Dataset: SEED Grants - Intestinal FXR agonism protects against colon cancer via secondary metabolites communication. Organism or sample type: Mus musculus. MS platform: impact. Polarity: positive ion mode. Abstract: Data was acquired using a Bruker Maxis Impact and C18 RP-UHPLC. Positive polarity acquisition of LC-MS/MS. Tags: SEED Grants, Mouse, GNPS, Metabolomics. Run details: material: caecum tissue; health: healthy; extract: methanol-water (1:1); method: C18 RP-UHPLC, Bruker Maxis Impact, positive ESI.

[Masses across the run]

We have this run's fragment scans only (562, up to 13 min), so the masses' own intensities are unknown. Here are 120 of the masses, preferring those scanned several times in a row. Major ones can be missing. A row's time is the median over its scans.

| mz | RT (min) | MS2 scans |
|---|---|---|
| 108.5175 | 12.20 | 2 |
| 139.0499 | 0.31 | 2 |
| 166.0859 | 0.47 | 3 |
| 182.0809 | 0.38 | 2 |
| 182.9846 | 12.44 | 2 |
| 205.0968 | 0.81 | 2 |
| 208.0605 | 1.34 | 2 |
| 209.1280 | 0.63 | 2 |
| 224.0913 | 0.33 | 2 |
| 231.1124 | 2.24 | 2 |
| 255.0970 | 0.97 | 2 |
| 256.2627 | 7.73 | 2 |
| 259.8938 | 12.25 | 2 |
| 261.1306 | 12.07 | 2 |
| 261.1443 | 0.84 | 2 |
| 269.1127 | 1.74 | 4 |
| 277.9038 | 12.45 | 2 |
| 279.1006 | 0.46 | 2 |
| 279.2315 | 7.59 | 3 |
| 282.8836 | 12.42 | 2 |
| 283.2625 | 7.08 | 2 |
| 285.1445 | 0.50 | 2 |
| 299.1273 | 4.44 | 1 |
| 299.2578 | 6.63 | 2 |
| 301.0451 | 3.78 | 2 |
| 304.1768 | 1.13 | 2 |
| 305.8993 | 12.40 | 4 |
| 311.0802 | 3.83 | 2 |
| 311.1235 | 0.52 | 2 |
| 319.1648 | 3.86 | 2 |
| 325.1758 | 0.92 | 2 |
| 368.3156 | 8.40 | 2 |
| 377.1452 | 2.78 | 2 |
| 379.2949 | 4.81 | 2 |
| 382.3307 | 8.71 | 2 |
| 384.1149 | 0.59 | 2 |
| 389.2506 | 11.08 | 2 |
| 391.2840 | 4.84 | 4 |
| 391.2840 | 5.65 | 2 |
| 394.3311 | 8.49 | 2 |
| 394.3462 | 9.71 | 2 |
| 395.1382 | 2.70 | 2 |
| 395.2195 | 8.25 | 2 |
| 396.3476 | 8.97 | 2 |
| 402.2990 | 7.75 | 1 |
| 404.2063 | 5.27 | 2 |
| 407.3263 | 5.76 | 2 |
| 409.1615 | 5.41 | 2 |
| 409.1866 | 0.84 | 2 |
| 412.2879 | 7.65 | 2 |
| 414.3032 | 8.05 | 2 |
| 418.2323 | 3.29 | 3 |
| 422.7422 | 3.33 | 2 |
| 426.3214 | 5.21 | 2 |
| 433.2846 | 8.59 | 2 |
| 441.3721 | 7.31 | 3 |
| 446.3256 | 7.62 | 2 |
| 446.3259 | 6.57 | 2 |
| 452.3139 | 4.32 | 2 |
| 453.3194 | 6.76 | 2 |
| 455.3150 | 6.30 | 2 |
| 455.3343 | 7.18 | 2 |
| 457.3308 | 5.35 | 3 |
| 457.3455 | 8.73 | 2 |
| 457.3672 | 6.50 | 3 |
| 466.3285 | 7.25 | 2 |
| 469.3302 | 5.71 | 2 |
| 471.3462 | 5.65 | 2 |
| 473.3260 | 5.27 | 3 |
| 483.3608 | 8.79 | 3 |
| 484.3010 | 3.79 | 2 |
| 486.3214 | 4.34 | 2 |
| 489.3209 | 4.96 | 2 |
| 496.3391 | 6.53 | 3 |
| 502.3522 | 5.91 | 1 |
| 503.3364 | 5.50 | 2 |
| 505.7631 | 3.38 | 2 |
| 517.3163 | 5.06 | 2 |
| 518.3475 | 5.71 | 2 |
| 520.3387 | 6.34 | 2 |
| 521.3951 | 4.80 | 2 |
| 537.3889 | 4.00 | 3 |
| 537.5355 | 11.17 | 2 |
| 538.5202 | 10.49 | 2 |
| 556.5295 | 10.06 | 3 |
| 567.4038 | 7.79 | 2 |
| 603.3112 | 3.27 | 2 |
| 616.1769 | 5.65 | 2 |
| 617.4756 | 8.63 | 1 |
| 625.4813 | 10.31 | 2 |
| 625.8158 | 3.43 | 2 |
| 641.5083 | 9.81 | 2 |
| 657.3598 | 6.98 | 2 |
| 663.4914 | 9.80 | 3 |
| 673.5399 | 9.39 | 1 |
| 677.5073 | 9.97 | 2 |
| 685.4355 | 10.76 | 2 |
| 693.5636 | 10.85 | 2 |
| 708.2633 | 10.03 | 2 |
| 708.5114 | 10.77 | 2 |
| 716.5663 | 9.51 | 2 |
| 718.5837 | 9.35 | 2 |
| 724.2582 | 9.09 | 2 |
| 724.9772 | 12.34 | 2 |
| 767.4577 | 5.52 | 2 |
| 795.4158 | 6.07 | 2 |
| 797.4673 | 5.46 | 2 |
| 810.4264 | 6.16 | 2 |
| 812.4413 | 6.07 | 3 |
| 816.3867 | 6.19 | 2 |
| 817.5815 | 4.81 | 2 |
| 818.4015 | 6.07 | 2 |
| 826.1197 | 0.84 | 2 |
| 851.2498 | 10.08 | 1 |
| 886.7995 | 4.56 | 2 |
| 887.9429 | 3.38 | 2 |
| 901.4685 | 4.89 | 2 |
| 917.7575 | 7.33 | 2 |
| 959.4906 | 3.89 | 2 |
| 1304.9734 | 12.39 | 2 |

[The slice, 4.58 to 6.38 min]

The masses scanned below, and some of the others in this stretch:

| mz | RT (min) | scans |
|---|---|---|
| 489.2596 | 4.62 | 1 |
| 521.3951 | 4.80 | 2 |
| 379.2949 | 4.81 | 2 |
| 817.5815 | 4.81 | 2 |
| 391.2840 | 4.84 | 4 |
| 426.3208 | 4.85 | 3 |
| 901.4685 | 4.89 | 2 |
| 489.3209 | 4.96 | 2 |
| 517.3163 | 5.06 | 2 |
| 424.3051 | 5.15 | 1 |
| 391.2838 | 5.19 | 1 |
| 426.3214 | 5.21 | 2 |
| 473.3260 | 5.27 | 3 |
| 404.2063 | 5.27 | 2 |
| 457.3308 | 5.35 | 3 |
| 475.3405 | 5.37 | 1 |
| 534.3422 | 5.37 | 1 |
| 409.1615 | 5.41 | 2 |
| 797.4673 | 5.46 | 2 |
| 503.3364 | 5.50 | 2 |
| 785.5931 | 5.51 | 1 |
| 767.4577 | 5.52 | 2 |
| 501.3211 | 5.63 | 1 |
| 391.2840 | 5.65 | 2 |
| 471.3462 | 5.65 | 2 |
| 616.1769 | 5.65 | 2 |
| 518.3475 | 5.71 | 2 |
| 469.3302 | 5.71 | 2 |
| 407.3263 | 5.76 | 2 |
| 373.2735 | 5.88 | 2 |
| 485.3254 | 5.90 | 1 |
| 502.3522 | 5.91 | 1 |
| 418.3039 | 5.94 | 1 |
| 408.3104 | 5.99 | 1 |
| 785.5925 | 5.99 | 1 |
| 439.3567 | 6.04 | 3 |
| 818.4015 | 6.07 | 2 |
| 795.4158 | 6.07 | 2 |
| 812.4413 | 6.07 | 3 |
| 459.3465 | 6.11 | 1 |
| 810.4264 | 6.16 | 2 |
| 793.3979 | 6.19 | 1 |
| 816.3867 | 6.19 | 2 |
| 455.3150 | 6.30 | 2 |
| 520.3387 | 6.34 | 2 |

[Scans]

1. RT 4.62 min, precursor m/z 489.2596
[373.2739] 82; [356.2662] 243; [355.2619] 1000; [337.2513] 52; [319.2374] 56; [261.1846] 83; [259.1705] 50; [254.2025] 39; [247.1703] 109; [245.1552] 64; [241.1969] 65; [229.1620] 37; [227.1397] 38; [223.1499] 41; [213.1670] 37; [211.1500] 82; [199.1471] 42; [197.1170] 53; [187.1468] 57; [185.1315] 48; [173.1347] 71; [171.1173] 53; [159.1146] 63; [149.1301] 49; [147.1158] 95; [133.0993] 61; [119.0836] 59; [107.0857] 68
Tentative composition C24H42O8P+.

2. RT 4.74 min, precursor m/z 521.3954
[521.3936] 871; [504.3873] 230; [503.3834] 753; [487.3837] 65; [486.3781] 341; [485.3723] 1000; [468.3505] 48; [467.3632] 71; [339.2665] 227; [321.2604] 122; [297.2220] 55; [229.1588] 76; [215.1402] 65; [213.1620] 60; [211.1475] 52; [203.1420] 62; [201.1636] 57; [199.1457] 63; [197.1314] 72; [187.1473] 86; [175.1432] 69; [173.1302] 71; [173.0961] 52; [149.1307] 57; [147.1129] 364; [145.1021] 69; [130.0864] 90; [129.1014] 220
[M+H]+ of C30H52N2O5: Lys-DCA, CC(CCC(=O)NC(CCCCN)C(=O)O)C1CCC2C3CCC4CC(O)CCC4(C)C3CC(O)C12C, or an isomer much like it.
Chance of each structure for C30H52N2O5 [M+H]+:
  Lys-DCA, CC(CCC(=O)NC(CCCCN)C(=O)O)C1CCC2C3CCC4CC(O)CCC4(C)C3CC(O)C12C, p=0.15
  CC(CCC(=O)NCCCCC(N)C(=O)O)C1CCC2C3CCC4CC(O)CCC4(C)C3CC(O)C12C, p=0.03
  something else, p=0.82
Peak formulas, by exact mass:
  521.3936 C30H53N2O5+ (precursor)
  503.3834 C30H51N2O4+ (loss of H2O)
  485.3723 C30H49N2O3+ (loss of 2 H2O)
  467.3632 C30H47N2O2+ (loss of 3 H2O)
  229.1588 C16H21O+
  211.1475 C16H19+
  203.1420 C14H19O+
  201.1636 C15H21+
  197.1314 C15H17+
  187.1473 C14H19+
  175.1432 C8H19N2O2+
  173.0961 C12H13O+
  147.1129 C6H15N2O2+
  130.0864 C6H12NO2+
  129.1014 C6H13N2O+

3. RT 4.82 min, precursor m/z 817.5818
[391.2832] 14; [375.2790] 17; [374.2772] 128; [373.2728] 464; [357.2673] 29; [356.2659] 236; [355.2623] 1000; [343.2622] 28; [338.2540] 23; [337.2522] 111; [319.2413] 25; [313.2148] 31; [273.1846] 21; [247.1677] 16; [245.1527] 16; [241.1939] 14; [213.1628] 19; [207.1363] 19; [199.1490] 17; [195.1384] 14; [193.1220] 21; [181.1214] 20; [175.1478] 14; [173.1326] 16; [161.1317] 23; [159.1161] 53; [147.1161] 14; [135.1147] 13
Composition C48H81O10+; not identified further. Class: Steroids and steroid derivatives.
Peak formulas, by exact mass:
  373.2728 C24H37O3+
  355.2623 C24H35O2+
  337.2522 C24H33O+
  159.1161 C12H15+

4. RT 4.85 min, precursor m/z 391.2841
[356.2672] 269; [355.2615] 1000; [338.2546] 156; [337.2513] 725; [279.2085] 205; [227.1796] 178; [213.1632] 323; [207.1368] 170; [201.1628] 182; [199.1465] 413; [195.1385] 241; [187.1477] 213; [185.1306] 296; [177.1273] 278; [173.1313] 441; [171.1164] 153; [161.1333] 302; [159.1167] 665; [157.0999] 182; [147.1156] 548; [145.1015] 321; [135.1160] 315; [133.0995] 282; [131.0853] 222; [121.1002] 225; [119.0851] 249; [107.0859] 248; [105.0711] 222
Ion C24H39O4+, likely [M+H]+ of C24H38O4; structure open.
Chance of each structure:
  CC(CCC(=O)O)C1CCC2C3CC(=O)C4CC(O)CCC4(C)C3CCC12C as [M+H]+, p=0.16
  3beta,7beta-Dihydroxychol-5-en-24-oic Acid, CC(CCC(=O)O)C1CCC2C3C(O)C=C4CC(O)CCC4(C)C3CCC12C as [M+H]+, p=0.06
  Muricholic acid, CC(CCC(=O)O)C1CCC2C3C(O)C(O)C4CC(O)CCC4(C)C3CCC12C as [M+H-H2O]+, p=0.04
  12alpha-hydroxy-3-oxo-5beta-cholan-24-oate, CC(CCC(=O)O)C1CCC2C3CCC4CC(=O)CCC4(C)C3CC(O)C12C as [M+H]+, p=0.04
  something else, p=0.70
Peak formulas, by exact mass:
  355.2615 C24H35O2+ (loss of 2 H2O)
  337.2513 C24H33O+ (loss of 3 H2O)
  227.1796 C17H23+
  213.1632 C16H21+
  207.1368 C13H19O2+
  201.1628 C15H21+
  195.1385 C12H19O2+
  187.1477 C14H19+
  177.1273 C12H17O+
  173.1313 C13H17+
  171.1164 C13H15+
  159.1167 C12H15+
  147.1156 C11H15+
  145.1015 C11H13+
  135.1160 C10H15+
  131.0853 C10H11+
  121.1002 C9H13+
  119.0851 C9H11+
  107.0859 C8H11+

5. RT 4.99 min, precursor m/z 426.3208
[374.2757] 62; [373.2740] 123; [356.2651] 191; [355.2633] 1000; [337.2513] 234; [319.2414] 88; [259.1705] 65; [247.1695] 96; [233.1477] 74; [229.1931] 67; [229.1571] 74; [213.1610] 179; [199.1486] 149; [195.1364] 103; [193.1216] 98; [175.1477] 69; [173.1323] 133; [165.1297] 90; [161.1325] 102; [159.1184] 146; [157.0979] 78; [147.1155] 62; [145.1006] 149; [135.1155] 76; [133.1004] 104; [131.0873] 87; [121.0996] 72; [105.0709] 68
[M+NH4]+ of C24H40O5: cholic acid, CC(CCC(=O)O)C1CCC2C3C(O)CC4CC(O)CCC4(C)C3CC(O)C12C, or an isomer much like it. Class: Steroids and steroid derivatives.
Chance of each structure for C24H40O5 [M+NH4]+:
  cholic acid, CC(CCC(=O)O)C1CCC2C3C(O)CC4CC(O)CCC4(C)C3CC(O)C12C, p=0.42
  Muricholic acid, CC(CCC(=O)O)C1CCC2C3C(O)C(O)C4CC(O)CCC4(C)C3CCC12C, p=0.10
  CC(CCC(=O)O)C1C(O)CC2C3C(O)CC4CCCCC4(C)C3CC(O)C21C, p=0.07
  CC(CCC(=O)O)C1CC(O)C2C3CCC4CC(O)CCC4(C)C3C(O)CC12C, p=0.05
  1,3,12-Trihydroxycholan-24-oic acid, CC(CCC(=O)O)C1CCC2C3CCC4CC(O)CC(O)C4(C)C3CC(O)C12C, p=0.04
  something else, p=0.32
Peak formulas, by exact mass:
  373.2740 C24H37O3+ (loss of 2 H2O + NH3)
  355.2633 C24H35O2+
  337.2513 C24H33O+
  199.1486 C15H19+
  193.1216 C12H17O2+
  175.1477 C13H19+
  173.1323 C13H17+
  161.1325 C12H17+
  145.1006 C11H13+
  133.1004 C10H13+

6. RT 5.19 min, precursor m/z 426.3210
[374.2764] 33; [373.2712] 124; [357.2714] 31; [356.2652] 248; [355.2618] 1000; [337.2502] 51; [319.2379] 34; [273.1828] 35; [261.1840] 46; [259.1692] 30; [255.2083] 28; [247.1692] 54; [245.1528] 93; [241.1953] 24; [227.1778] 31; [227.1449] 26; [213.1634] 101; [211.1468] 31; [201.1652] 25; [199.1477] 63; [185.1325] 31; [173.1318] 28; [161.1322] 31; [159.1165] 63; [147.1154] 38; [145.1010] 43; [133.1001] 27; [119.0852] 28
[M+NH4]+ of C24H40O5: cholic acid, CC(CCC(=O)O)C1CCC2C3C(O)CC4CC(O)CCC4(C)C3CC(O)C12C, or an isomer much like it. Class: Steroids and steroid derivatives.
Chance of each structure for C24H40O5 [M+NH4]+:
  cholic acid, CC(CCC(=O)O)C1CCC2C3C(O)CC4CC(O)CCC4(C)C3CC(O)C12C, p=0.45
  Muricholic acid, CC(CCC(=O)O)C1CCC2C3C(O)C(O)C4CC(O)CCC4(C)C3CCC12C, p=0.10
  CC(CCC(=O)O)C1C(O)CC2C3C(O)CC4CCCCC4(C)C3CC(O)C21C, p=0.07
  CC(CCC(=O)O)C1CC(O)C2C3CCC4CC(O)CCC4(C)C3C(O)CC12C, p=0.05
  1,3,12-Trihydroxycholan-24-oic acid, CC(CCC(=O)O)C1CCC2C3CCC4CC(O)CC(O)C4(C)C3CC(O)C12C, p=0.04
  something else, p=0.29
Peak formulas, by exact mass:
  355.2618 C24H35O2+
  213.1634 C16H21+
  199.1477 C15H19+
  159.1165 C12H15+
  145.1010 C11H13+

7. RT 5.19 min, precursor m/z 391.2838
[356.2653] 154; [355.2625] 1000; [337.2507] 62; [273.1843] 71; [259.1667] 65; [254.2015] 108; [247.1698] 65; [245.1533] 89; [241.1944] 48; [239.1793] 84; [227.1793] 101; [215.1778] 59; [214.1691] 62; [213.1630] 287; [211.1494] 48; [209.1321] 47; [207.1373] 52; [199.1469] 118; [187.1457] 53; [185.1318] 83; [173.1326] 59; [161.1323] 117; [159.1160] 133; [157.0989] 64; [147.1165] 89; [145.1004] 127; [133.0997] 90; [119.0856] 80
Comes out with scan 6, and together they fit one molecule, C24H40O5, as [M+NH4]+ there and [M+H-H2O]+ here. Putatively cholic acid (C24H40O5, [M+H-H2O]+): CC(CCC(=O)O)C1CCC2C3C(O)CC4CC(O)CCC4(C)C3CC(O)C12C The isomer CC(CCC(=O)O)C1CCC2(O)C3C(O)CC4CC(O)CCC4(C)C3CCC12C fits about as well. Class: Lipids and lipid-like molecules > Steroids and steroid derivatives.
Peak formulas, by exact mass:
  355.2625 C24H35O2+ (loss of 2 H2O)
  337.2507 C24H33O+ (loss of 3 H2O)
  273.1843 C18H25O2+
  254.2015 C19H26+•
  245.1533 C16H21O2+
  241.1944 C18H25+
  227.1793 C17H23+
  213.1630 C16H21+
  207.1373 C13H19O2+
  199.1469 C15H19+
  185.1318 C14H17+
  173.1326 C13H17+
  161.1323 C12H17+
  159.1160 C12H15+
  147.1165 C11H15+
  145.1004 C11H13+
  119.0856 C9H11+

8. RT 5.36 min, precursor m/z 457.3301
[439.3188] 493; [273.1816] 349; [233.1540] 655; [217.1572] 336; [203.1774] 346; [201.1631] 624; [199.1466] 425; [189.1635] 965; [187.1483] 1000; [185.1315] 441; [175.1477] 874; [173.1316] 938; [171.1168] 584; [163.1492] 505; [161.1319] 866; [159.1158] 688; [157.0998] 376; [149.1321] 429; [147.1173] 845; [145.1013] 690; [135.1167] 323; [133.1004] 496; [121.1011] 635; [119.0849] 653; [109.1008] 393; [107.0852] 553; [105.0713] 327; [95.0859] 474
Level 3: related to the [M+H]+ ion of a known compound, C=C(C)C1CCC2(C(=O)O)CCC3(C)C(CCC4C5(C)CCC(=O)C(C)(C)C5C(O)CC43C)C12, with -CH2 (-14.0157 Da). 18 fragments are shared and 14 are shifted. So [M+H]+ of C29H44O4. The scaffold is a hypothesis.
Peak formulas, by exact mass:
  439.3188 C29H43O3+ (loss of H2O)
  201.1631 C15H21+
  189.1635 C14H21+
  187.1483 C14H19+
  185.1315 C14H17+
  175.1477 C13H19+
  173.1316 C13H17+
  171.1168 C13H15+
  161.1319 C12H17+
  159.1158 C12H15+
  149.1321 C11H17+
  147.1173 C11H15+
  145.1013 C11H13+
  135.1167 C10H15+
  133.1004 C10H13+
  121.1011 C9H13+
  119.0849 C9H11+
  109.1008 C8H13+
  107.0852 C8H11+
  95.0859 C7H11+

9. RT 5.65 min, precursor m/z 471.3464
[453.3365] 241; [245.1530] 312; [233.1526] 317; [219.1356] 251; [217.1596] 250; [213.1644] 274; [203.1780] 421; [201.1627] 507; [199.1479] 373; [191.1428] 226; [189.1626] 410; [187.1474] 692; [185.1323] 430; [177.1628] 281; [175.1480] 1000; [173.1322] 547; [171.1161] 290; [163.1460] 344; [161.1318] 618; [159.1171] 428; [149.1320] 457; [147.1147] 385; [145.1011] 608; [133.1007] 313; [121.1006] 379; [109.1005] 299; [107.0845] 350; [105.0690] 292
Ion C30H47O4+, likely [M+H]+ of C30H46O4; structure open.
Peak formulas, by exact mass:
  453.3365 C30H45O3+ (loss of H2O)
  245.1530 C16H21O2+
  233.1526 C15H21O2+
  201.1627 C15H21+
  199.1479 C15H19+
  191.1428 C13H19O+
  189.1626 C14H21+
  187.1474 C14H19+
  185.1323 C14H17+
  177.1628 C13H21+
  175.1480 C13H19+
  173.1322 C13H17+
  171.1161 C13H15+
  161.1318 C12H17+
  159.1171 C12H15+
  149.1320 C11H17+
  145.1011 C11H13+
  133.1007 C10H13+
  121.1006 C9H13+
  109.1005 C8H13+
  107.0845 C8H11+
  105.0690 C8H9+

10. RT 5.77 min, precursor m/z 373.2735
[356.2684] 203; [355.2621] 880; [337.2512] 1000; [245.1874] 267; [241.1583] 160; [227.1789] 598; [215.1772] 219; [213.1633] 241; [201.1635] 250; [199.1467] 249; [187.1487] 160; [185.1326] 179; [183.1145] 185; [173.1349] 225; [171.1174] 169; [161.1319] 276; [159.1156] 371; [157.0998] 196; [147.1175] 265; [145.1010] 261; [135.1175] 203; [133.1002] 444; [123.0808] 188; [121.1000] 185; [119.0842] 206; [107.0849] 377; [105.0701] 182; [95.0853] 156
Ion C24H37O3+, likely [M+H]+ of C24H36O3; structure open. Class: Steroids and steroid derivatives.
Peak formulas, by exact mass:
  355.2621 C24H35O2+ (loss of H2O)
  337.2512 C24H33O+ (loss of 2 H2O)
  241.1583 C17H21O+
  227.1789 C17H23+
  213.1633 C16H21+
  201.1635 C15H21+
  187.1487 C14H19+
  185.1326 C14H17+
  171.1174 C13H15+
  161.1319 C12H17+
  159.1156 C12H15+
  147.1175 C11H15+
  145.1010 C11H13+
  135.1175 C10H15+
  133.1002 C10H13+
  123.0808 C8H11O+
  121.1000 C9H13+
  107.0849 C8H11+
  105.0701 C8H9+
  95.0853 C7H11+

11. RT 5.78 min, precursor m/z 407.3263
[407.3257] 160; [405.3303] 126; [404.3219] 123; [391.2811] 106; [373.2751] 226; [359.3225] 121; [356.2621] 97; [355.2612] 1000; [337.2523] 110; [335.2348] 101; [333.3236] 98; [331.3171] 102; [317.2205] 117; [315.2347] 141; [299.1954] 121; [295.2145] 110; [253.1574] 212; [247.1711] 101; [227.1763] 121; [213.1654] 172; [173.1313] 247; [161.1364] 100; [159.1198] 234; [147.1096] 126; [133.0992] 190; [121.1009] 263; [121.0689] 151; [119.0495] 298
Composition C24H43N2O3+; not identified further. This scan alone may not settle the call. Much of the strong signal is not assigned to this ion.

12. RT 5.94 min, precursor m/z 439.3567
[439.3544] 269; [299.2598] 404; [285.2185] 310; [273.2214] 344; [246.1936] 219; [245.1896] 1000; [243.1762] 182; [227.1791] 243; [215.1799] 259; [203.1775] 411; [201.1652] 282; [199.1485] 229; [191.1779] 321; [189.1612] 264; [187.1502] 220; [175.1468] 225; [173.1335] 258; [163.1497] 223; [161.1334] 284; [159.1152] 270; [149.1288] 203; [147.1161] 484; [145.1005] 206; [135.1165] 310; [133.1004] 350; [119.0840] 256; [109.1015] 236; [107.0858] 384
Composition C30H47O2+; not identified further.

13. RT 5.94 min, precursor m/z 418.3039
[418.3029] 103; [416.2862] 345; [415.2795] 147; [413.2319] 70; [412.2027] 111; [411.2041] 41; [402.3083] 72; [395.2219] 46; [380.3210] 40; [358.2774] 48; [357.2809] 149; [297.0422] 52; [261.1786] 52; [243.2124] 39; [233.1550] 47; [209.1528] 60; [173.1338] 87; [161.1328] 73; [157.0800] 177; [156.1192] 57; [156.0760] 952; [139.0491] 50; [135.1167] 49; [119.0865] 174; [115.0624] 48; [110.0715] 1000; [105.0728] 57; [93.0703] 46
Tentative composition C24H40N3O3+. This scan alone may not settle the call.
Chance of each structure for C24H39N3O3 [M+H]+:
  His-C18:2, CCCCCC=CCC=CCCCCCCCC(=O)NC(Cc1ncc[nH]1)C(=O)O, p=0.10
  something else, p=0.90
Peak formulas, by exact mass:
  418.3029 C24H40N3O3+ (precursor)
  209.1528 C13H21O2+
  161.1328 C12H17+
  156.0760 C6H10N3O2+
  139.0491 C6H7N2O2+
  135.1167 C10H15+
  110.0715 C5H8N3+
  93.0703 C7H9+

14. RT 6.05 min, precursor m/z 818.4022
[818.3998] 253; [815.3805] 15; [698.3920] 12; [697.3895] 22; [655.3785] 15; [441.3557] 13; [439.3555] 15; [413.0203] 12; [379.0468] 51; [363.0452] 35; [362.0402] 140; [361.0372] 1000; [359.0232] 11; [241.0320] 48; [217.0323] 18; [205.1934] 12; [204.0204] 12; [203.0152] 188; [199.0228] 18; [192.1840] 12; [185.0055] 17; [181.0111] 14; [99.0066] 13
Tentative composition C41H62NaO15+. What was isolated is the M+1 isotope of that ion.

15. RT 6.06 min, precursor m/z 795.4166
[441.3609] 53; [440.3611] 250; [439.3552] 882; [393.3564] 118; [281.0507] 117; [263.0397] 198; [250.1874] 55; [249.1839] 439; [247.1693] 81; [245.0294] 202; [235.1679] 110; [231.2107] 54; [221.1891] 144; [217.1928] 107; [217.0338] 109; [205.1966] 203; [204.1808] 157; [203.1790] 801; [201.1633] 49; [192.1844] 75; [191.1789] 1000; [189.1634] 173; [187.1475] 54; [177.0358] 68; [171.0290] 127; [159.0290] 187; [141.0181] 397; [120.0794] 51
[M+H]+ of C41H62O15; a weak lead is Betavulgaroside IV, CC1(C)CCC2(C(=O)O)CCC3(C)C(=CCC4C5(C)CCC(OC6OC(C(=O)O)C(O)C(OC(OCC(=O)O)C(O)C(=O)O)C6O)C(C)(C)C5CCC43C)C2C1 or something close to it.
Peak formulas, by exact mass:
  439.3552 C30H47O2+
  281.0507 C9H13O10+
  263.0397 C9H11O9+
  249.1839 C16H25O2+
  247.1693 C16H23O2+
  245.0294 C9H9O8+
  235.1679 C15H23O2+
  231.2107 C17H27+
  221.1891 C15H25O+
  217.0338 C8H9O7+
  203.1790 C15H23+
  201.1633 C15H21+
  191.1789 C14H23+
  189.1634 C14H21+
  187.1475 C14H19+
  171.0290 C7H7O5+
  159.0290 C6H7O5+
  141.0181 C6H5O4+

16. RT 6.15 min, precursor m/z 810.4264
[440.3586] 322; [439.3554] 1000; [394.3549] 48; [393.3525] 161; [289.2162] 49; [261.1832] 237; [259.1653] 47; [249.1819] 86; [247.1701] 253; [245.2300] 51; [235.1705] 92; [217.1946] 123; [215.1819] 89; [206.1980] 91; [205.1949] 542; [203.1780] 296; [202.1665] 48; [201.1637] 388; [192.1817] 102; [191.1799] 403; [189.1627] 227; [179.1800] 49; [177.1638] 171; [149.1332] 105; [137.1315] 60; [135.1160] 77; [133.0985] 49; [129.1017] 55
Tentative composition C41H64NO15+.
Chance of each structure for C41H60O15 [M+NH4]+:
  Betavulgaroside II, CC1(C)CCC2(C(=O)O)CCC3(C)C(=CCC4C5(C)CCC(OC6OC(C(=O)O)C7OC(O)(C(=O)O)C(OCC(=O)O)OC7C6O)C(C)(C)C5CCC43C)C2C1, p=0.19
  CC1(C)CCC2(C(=O)OC3OC(C(=O)O)C(O)C(O)C3O)CCC3(C)C(=CCC4C5(C)CCC(OC6OC(C(=O)O)C(=O)OC6O)C(C)(C)C5CCC43C)C2C1 (in silico), p=0.03
  something else, p=0.78
Peak formulas, by exact mass:
  439.3554 C30H47O2+
  289.2162 C19H29O2+
  217.1946 C16H25+
  205.1949 C15H25+
  203.1780 C15H23+
  201.1637 C15H21+
  191.1799 C14H23+
  189.1627 C14H21+
  179.1800 C13H23+
  177.1638 C13H21+
  137.1315 C10H17+
  135.1160 C10H15+

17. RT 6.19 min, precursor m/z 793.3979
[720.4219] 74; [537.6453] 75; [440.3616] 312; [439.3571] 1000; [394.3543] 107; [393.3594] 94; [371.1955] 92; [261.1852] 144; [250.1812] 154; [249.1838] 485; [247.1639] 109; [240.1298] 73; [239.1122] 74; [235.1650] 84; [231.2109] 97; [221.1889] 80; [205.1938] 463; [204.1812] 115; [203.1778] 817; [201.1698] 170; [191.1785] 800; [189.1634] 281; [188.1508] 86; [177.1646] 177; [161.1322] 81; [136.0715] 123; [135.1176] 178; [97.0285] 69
Tentative composition C41H61O15+. This ion alone may not settle the call.
Peak formulas, by exact mass:
  439.3571 C30H47O2+
  261.1852 C17H25O2+
  249.1838 C16H25O2+
  239.1122 C9H19O7+
  231.2109 C17H27+
  221.1889 C15H25O+
  205.1938 C15H25+
  191.1785 C14H23+
  189.1634 C14H21+
  161.1322 C12H17+
  97.0285 C5H5O2+

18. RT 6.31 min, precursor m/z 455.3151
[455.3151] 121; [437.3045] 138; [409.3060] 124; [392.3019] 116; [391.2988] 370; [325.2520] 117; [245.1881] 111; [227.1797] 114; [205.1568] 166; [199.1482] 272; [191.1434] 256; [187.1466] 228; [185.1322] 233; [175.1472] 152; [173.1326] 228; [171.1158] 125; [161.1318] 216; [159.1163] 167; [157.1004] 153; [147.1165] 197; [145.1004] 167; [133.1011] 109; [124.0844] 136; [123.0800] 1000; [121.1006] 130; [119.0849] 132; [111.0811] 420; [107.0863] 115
Composition C29H43O4+; not identified further.
Peak formulas, by exact mass:
  455.3151 C29H43O4+ (precursor)
  437.3045 C29H41O3+ (loss of H2O)
  391.2988 C28H39O+ (loss of CH2O2 + H2O)
  325.2520 C23H33O+
  227.1797 C17H23+
  199.1482 C15H19+
  191.1434 C13H19O+
  185.1322 C14H17+
  175.1472 C13H19+
  173.1326 C13H17+
  171.1158 C13H15+
  161.1318 C12H17+
  159.1163 C12H15+
  157.1004 C12H13+
  147.1165 C11H15+
  145.1004 C11H13+
  133.1011 C10H13+
  123.0800 C8H11O+
  121.1006 C9H13+
  119.0849 C9H11+
  111.0811 C7H11O+
  107.0863 C8H11+

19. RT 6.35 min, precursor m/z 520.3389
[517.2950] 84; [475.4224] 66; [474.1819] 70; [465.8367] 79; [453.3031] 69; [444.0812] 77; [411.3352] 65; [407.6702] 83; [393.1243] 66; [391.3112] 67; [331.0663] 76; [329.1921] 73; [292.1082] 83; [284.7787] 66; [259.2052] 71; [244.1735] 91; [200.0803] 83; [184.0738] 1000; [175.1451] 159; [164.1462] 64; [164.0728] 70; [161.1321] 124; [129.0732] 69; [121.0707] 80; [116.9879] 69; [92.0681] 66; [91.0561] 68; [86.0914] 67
A weak lead: LPC 18:2, C26H50NO7P, [M+H]+.
Peak formulas, by exact mass:
  259.2052 C18H27O+
  184.0738 C5H15NO4P+
  161.1321 C12H17+

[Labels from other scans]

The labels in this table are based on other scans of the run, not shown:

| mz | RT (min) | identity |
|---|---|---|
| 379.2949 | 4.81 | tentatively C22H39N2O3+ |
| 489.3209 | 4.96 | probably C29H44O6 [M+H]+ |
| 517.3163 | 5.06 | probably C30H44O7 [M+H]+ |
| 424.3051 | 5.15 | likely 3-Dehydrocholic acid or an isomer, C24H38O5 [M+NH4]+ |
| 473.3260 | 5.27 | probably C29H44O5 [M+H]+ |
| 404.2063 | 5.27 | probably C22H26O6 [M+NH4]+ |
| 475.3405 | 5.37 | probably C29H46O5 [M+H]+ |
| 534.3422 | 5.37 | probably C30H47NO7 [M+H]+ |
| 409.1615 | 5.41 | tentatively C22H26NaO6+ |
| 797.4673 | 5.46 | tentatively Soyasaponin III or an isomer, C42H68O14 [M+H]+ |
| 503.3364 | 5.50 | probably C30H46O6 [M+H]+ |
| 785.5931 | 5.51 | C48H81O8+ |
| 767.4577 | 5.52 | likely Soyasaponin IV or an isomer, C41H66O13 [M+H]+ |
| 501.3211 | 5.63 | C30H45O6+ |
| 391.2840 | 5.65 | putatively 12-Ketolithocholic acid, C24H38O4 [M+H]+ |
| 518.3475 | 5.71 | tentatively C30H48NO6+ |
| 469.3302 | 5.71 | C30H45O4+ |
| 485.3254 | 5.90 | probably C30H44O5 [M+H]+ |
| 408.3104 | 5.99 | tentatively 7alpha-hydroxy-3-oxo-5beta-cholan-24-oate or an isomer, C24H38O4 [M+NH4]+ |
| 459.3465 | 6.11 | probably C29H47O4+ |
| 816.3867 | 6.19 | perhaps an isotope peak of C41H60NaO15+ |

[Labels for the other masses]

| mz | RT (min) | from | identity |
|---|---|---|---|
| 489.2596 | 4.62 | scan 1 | tentatively C24H42O8P+ |
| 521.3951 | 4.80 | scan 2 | Lys-DCA or an isomer, C30H52N2O5 [M+H]+ |
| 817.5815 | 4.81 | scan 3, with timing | probably [2M+H]+ of the molecule that gives 426.3208 (cholic acid or an isomer) |
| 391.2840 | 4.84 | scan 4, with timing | probably [M+H-H2O]+ of the molecule that gives 426.3208 (cholic acid or an isomer) |
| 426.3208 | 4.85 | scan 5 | cholic acid or an isomer, C24H40O5 [M+NH4]+ |
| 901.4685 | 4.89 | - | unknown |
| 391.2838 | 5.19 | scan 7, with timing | probably [M+H-H2O]+ of the molecule that gives 426.3214 (cholic acid or an isomer) |
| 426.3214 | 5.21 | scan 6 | cholic acid or an isomer, C24H40O5 [M+NH4]+ |
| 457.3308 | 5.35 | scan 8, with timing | probably [M+H-H2O]+ of the molecule that gives 475.3405 (C29H46O5) |
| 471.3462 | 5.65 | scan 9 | probably C30H46O4 [M+H]+ |
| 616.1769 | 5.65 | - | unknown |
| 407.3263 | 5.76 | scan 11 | probably C24H43N2O3+ (the spectrum may be mixed) |
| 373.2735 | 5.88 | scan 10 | probably C24H36O3 [M+H]+ |
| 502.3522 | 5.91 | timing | probably [M+NH4]+ of the molecule that gives 485.3254 (C30H44O5) |
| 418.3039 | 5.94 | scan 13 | tentatively C24H40N3O3+ |
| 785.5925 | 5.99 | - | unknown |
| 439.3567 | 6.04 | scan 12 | probably C30H47O2+ |
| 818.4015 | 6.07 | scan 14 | perhaps an isotope peak of C41H62NaO15+ |
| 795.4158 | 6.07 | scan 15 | tentatively Betavulgaroside IV or an isomer, C41H62O15 [M+H]+ |
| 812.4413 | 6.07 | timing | probably [M+NH4]+ of the molecule that gives 795.4158 (tentatively Betavulgaroside IV or an isomer) |
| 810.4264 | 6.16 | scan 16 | tentatively C41H64NO15+ |
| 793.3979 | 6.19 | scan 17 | tentatively C41H61O15+ |
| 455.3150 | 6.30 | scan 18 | C29H43O4+ |
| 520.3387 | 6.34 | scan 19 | tentatively LPC 18:2, C26H50NO7P [M+H]+ |

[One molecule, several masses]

- At 4.85 min, 3 masses probably come from one molecule, cholic acid or an isomer (C24H40O5): 426.3208 [M+NH4]+, 391.2840 [M+H-H2O]+ and 817.5815 [2M+H]+.
- At 5.21 min, 2 masses probably come from one molecule, cholic acid or an isomer (C24H40O5): 426.3214 [M+NH4]+ and 391.2838 [M+H-H2O]+.
- At 5.37 min, 2 masses probably come from one molecule, C29H46O5: 475.3405 [M+H]+ and 457.3308 [M+H-H2O]+.
- At 5.90 min, 2 masses probably come from one molecule, C30H44O5: 485.3254 [M+H]+ and 502.3522 [M+NH4]+.
- At 6.07 min, 2 masses probably come from one molecule, tentatively Betavulgaroside IV or an isomer (C41H62O15): 795.4158 [M+H]+ and 812.4413 [M+NH4]+.